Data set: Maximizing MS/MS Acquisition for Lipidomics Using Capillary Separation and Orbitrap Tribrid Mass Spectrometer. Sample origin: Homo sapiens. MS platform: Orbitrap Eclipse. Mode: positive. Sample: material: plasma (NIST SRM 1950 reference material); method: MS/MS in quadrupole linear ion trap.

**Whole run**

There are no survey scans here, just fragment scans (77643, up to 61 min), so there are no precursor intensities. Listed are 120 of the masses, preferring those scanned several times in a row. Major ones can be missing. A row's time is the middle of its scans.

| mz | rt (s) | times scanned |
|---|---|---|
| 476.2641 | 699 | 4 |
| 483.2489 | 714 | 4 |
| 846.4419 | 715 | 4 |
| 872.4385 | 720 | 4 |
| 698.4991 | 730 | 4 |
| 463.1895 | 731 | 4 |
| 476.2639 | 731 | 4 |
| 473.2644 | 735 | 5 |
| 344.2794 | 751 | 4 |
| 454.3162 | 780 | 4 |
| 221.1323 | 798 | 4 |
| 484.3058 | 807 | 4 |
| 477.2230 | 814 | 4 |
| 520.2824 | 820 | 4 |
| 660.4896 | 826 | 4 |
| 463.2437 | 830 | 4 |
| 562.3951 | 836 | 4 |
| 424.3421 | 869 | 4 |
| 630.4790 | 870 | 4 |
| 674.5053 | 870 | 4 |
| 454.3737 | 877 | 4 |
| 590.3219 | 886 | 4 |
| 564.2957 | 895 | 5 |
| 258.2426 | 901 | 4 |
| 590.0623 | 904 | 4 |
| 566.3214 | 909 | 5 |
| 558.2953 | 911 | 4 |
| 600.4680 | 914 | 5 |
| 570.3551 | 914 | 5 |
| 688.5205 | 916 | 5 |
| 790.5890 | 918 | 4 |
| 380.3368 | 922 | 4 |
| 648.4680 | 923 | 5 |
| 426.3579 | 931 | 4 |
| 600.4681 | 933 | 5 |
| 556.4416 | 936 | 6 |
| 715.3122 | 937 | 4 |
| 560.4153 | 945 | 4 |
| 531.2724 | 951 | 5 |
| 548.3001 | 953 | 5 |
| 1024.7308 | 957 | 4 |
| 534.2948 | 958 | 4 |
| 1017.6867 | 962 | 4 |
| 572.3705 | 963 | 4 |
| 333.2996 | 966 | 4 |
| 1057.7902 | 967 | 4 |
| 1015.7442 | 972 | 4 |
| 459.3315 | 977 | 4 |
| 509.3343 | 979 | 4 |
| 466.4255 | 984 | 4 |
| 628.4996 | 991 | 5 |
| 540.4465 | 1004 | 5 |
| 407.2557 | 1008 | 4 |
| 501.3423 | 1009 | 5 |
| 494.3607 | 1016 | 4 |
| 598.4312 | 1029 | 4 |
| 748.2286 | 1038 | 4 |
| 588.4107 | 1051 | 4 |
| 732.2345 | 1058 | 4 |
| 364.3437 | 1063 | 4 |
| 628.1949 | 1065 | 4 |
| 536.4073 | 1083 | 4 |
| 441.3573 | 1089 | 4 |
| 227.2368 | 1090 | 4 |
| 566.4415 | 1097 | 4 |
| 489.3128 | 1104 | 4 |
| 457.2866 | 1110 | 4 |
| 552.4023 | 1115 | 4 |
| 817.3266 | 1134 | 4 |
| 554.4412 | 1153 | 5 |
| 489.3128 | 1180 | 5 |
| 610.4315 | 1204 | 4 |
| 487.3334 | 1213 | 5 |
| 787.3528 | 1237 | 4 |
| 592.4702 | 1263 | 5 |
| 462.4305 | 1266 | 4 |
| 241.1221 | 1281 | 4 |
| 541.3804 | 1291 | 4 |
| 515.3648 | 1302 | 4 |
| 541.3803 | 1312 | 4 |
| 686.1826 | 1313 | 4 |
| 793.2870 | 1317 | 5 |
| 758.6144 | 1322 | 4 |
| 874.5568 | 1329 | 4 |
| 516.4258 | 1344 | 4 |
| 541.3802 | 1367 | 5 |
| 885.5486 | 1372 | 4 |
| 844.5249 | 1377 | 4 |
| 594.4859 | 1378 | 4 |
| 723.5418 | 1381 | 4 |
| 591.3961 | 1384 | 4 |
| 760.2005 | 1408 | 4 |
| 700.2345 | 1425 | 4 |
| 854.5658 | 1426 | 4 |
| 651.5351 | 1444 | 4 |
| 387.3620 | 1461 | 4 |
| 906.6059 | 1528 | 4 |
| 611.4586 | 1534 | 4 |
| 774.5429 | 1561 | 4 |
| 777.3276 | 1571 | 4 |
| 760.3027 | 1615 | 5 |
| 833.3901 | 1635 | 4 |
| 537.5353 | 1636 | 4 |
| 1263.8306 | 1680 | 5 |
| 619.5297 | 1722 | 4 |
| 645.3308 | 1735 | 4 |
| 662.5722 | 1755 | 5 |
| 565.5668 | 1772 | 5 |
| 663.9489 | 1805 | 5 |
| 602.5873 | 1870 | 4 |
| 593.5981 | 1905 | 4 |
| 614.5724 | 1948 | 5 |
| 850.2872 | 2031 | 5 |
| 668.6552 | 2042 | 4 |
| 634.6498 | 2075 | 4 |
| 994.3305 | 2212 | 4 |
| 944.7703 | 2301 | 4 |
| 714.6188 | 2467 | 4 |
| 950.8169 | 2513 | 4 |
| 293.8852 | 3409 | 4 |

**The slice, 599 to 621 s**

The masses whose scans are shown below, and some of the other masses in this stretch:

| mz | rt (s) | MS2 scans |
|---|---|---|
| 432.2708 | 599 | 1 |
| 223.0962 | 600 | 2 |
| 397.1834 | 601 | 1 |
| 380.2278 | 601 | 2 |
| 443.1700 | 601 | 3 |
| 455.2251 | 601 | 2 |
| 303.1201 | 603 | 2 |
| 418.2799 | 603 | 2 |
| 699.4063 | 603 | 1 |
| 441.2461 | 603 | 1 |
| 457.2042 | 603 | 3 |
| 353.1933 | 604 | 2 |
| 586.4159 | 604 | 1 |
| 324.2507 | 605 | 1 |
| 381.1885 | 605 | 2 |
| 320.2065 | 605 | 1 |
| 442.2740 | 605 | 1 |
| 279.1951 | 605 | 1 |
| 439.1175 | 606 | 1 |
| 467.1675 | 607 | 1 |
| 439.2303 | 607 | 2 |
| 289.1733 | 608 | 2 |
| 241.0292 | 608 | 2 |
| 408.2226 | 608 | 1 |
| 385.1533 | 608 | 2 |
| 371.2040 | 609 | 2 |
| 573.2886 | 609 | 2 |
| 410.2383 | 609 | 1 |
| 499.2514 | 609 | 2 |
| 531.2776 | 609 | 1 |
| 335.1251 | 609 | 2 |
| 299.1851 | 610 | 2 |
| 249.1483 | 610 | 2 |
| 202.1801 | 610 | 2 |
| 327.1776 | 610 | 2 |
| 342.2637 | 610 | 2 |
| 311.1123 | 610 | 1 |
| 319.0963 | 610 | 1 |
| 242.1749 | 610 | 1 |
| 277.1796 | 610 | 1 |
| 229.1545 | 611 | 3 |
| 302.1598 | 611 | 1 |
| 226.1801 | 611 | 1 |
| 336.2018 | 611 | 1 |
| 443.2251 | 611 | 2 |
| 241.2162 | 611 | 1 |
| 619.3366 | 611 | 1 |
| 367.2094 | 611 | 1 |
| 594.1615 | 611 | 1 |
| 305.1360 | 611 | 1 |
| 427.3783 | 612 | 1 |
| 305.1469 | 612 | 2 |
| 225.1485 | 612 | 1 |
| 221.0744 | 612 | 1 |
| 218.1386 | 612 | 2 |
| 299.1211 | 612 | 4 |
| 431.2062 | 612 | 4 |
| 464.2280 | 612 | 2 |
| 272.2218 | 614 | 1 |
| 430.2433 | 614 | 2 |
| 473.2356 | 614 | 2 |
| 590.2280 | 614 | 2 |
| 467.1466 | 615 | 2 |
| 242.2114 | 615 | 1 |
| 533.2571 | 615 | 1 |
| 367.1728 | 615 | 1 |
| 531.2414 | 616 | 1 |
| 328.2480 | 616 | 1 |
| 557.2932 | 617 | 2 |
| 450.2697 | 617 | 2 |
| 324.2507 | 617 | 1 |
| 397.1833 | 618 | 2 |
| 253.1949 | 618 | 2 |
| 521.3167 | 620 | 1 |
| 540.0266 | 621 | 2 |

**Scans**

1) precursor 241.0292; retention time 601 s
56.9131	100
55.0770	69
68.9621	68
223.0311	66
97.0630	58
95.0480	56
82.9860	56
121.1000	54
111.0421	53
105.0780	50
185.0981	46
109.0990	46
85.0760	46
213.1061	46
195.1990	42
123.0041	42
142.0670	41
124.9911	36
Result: Not annotated.

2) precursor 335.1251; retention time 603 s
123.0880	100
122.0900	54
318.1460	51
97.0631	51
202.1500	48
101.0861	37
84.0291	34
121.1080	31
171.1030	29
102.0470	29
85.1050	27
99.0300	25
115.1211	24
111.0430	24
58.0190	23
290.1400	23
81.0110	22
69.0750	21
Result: Unassigned.

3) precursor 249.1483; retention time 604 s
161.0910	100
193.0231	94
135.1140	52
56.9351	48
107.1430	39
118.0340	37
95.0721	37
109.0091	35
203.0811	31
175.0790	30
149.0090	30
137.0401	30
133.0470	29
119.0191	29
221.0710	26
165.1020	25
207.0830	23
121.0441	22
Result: No confident match or formula.

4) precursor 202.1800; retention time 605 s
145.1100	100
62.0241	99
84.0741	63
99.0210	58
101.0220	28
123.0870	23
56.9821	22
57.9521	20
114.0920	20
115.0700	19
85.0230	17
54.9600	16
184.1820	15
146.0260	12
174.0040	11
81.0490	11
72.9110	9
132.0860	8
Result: Ion C11H24NO2+, likely [M+H]+ of C11H23NO2; structure open.

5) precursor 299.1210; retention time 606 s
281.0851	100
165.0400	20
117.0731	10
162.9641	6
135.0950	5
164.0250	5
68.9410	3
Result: Ion C17H19N2OS+, likely [M+H]+ of C17H18N2OS; structure open. This scan alone may not settle the call. Estimated probability 0.92.
Assigned peaks: 117.0731: C6H13S+; 281.0851: C17H15NOS+•
Ranked candidates for C17H18N2OS [M+H]+: 21% Cc1ccc2nc(SCC(C)(O)c3ccccc3)[nH]c2c1; 79% none of these

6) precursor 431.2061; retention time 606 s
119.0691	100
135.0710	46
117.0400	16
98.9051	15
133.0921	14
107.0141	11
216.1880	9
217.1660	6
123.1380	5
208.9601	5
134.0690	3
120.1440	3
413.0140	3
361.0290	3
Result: Composition C24H31O7+; not identified further. This scan alone may not settle the call.

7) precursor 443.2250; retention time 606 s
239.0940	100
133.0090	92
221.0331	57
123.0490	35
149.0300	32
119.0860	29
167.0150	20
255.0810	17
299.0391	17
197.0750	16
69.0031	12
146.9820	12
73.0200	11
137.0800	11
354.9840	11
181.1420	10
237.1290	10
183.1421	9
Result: Reads as siloxane background ion. This scan alone may not settle the call. Estimated probability 0.93.

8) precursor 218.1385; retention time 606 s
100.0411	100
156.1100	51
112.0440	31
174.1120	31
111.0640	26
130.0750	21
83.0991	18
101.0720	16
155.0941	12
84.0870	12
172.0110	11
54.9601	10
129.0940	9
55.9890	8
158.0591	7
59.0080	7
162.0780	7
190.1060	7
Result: Tentative composition C10H20NO4+. Much of the strong signal is not assigned to this ion.

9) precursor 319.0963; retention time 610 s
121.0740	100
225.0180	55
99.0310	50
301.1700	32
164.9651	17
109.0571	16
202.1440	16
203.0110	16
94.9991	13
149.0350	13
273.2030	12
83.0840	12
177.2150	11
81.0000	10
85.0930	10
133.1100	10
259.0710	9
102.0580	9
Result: No annotation.

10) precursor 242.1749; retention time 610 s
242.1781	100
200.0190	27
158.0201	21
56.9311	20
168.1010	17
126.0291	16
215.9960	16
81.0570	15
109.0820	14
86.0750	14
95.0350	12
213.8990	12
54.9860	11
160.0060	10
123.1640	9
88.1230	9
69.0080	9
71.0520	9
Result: Unassigned.

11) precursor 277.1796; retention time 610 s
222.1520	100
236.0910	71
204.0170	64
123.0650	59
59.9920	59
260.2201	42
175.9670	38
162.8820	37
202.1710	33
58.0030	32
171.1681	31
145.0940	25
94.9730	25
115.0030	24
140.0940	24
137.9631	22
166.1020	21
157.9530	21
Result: Tentative composition C17H25O3+. This scan alone may not settle the call. Much of the strong signal is not assigned to this ion.

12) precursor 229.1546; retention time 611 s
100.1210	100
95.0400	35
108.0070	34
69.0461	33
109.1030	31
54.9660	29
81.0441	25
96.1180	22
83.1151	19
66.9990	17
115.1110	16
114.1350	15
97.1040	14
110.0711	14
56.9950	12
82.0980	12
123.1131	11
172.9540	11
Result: Tentative composition C11H21N2O3+. This scan alone may not settle the call. Much of the strong signal is not assigned to this ion.

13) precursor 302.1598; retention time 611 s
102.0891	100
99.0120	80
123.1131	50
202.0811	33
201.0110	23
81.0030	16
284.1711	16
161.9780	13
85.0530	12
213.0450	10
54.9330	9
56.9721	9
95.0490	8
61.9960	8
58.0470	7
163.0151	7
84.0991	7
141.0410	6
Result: Composition C14H24NO6+; not identified further. This scan alone may not settle the call. Much of the strong signal is not assigned to this ion.

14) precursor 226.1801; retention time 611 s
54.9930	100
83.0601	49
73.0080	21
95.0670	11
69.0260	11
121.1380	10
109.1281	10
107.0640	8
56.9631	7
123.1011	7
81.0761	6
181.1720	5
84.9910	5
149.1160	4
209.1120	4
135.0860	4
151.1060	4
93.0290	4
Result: Tentative composition C13H24NO2+. Much of the strong signal is not assigned to this ion.

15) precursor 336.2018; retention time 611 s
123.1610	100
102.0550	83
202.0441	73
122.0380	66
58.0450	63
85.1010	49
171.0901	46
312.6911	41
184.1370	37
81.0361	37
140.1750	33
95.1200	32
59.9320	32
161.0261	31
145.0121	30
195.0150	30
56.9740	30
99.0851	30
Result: Unassigned.

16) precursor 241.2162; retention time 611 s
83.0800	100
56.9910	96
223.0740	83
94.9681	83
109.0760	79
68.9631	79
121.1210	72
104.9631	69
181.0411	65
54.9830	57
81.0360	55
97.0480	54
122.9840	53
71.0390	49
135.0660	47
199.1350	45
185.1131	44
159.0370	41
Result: Tentative composition C15H29O2+. Much of the strong signal is not assigned to this ion.

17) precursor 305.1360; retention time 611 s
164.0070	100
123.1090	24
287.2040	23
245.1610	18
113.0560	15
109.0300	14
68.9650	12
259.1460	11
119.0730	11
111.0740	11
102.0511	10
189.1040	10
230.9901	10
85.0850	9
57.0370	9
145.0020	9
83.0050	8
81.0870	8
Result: Tentative composition C15H22NaO5+.

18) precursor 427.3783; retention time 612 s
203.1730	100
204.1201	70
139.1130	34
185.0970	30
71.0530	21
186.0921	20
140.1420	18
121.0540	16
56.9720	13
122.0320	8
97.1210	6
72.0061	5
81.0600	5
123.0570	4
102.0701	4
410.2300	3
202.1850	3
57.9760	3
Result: Composition C26H51O4+; not identified further. This scan alone may not settle the call. Much of the strong signal is not assigned to this ion.

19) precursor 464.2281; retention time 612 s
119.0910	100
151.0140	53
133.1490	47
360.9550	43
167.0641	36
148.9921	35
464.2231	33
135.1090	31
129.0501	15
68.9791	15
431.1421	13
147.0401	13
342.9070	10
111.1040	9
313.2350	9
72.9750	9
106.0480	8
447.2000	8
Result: Composition C24H34NO8+; not identified further. This scan alone may not settle the call. Much of the strong signal is not assigned to this ion.

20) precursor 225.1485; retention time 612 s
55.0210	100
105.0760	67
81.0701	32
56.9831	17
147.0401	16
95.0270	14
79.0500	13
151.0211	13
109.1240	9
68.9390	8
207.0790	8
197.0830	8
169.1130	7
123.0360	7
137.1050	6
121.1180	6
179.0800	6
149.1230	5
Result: Tentative composition C13H21O3+.

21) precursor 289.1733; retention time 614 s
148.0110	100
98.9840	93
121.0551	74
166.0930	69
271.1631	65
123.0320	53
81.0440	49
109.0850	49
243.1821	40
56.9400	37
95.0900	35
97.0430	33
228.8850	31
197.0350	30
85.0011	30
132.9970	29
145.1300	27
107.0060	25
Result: Precursor loses H2O to 271.1631.

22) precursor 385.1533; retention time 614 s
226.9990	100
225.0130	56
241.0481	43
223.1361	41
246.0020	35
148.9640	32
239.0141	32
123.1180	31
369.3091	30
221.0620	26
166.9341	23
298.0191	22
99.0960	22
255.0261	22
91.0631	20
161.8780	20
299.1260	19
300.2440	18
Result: Not annotated.

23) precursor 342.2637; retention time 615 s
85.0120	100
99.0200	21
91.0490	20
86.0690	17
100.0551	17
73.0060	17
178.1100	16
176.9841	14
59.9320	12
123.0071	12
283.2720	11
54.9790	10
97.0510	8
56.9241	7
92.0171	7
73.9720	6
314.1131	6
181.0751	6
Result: Composition C19H36NO4+; not identified further. This scan alone may not settle the call. Much of the strong signal is not assigned to this ion.

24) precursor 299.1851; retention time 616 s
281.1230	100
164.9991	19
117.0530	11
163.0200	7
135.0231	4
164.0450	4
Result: Tentative composition C16H27O5+. Another ion of the same compound would help confirm this. Much of the strong signal is not assigned to this ion.

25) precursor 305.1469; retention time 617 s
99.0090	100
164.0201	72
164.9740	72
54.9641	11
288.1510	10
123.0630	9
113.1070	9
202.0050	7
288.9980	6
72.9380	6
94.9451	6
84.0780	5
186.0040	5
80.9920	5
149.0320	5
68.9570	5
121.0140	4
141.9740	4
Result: Composition C14H22N2NaO4+; not identified further. This scan alone may not settle the call.

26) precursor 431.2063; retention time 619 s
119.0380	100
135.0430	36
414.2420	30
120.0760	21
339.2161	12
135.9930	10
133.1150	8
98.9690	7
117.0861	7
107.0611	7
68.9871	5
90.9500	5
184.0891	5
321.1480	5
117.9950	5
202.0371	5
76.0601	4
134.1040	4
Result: Composition C24H31O7+; not identified further. This scan alone may not settle the call. Much of the strong signal is not assigned to this ion.

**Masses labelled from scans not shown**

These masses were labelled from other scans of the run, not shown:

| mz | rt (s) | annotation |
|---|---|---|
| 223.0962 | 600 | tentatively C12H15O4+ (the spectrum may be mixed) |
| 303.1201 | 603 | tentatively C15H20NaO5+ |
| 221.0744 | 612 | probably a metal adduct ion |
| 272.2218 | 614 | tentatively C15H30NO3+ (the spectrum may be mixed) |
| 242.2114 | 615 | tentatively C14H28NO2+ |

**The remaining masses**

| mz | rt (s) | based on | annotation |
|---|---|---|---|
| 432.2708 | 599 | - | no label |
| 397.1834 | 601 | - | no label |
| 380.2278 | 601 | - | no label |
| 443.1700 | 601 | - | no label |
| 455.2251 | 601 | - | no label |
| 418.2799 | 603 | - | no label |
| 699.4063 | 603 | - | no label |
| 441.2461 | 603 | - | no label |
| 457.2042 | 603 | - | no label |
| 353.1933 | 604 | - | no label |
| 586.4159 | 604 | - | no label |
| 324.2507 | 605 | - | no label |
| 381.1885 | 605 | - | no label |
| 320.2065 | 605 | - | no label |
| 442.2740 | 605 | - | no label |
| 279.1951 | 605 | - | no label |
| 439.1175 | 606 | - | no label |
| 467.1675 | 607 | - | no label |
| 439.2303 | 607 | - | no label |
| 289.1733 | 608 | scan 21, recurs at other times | no label (perhaps background, or a peak's tail) |
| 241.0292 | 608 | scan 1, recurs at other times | no label (perhaps background, or a peak's tail) |
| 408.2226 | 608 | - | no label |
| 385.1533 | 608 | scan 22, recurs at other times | no label (perhaps background, or a peak's tail) |
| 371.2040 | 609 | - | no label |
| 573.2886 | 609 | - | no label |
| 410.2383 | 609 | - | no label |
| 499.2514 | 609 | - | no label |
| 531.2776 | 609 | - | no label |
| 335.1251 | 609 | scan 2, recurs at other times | no label (perhaps background, or a peak's tail) |
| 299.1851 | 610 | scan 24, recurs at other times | tentatively C16H27O5+ (the spectrum may be mixed) (perhaps background, or a peak's tail) |
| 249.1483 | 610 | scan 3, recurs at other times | no label (perhaps background, or a peak's tail) |
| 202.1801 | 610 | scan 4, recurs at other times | probably C11H23NO2 [M+H]+ (perhaps background, or a peak's tail) |
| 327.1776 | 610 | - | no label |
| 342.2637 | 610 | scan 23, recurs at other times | probably C19H36NO4+ (the spectrum may be mixed) (perhaps background, or a peak's tail) |
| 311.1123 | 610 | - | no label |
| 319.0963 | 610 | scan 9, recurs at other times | no label (perhaps background, or a peak's tail) |
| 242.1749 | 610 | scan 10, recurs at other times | no label (perhaps background, or a peak's tail) |
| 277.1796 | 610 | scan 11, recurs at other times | tentatively C17H25O3+ (the spectrum may be mixed) (perhaps background, or a peak's tail) |
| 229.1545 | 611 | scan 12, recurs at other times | tentatively C11H21N2O3+ (the spectrum may be mixed) (perhaps background, or a peak's tail) |
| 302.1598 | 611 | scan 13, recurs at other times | probably C14H24NO6+ (the spectrum may be mixed) (perhaps background, or a peak's tail) |
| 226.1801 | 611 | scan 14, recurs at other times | tentatively C13H24NO2+ (the spectrum may be mixed) (perhaps background, or a peak's tail) |
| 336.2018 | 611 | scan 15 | no label |
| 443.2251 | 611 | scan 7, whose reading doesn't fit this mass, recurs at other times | no label (perhaps background, or a peak's tail) |
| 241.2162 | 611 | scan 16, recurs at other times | tentatively C15H29O2+ (the spectrum may be mixed) (perhaps background, or a peak's tail) |
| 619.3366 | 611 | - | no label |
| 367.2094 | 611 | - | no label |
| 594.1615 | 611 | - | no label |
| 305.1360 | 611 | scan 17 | tentatively C15H22NaO5+ |
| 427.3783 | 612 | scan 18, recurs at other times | probably C26H51O4+ (the spectrum may be mixed) (perhaps background, or a peak's tail) |
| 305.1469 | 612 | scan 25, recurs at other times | probably C14H22N2NaO4+ (perhaps background, or a peak's tail) |
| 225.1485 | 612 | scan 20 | tentatively C13H21O3+ |
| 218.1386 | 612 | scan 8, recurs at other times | tentatively C10H20NO4+ (the spectrum may be mixed) (perhaps background, or a peak's tail) |
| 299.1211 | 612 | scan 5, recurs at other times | probably C17H18N2OS [M+H]+ (perhaps background, or a peak's tail) |
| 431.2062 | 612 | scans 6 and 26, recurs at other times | probably C24H31O7+ (perhaps background, or a peak's tail) |
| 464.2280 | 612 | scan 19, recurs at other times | probably C24H34NO8+ (the spectrum may be mixed) (perhaps background, or a peak's tail) |
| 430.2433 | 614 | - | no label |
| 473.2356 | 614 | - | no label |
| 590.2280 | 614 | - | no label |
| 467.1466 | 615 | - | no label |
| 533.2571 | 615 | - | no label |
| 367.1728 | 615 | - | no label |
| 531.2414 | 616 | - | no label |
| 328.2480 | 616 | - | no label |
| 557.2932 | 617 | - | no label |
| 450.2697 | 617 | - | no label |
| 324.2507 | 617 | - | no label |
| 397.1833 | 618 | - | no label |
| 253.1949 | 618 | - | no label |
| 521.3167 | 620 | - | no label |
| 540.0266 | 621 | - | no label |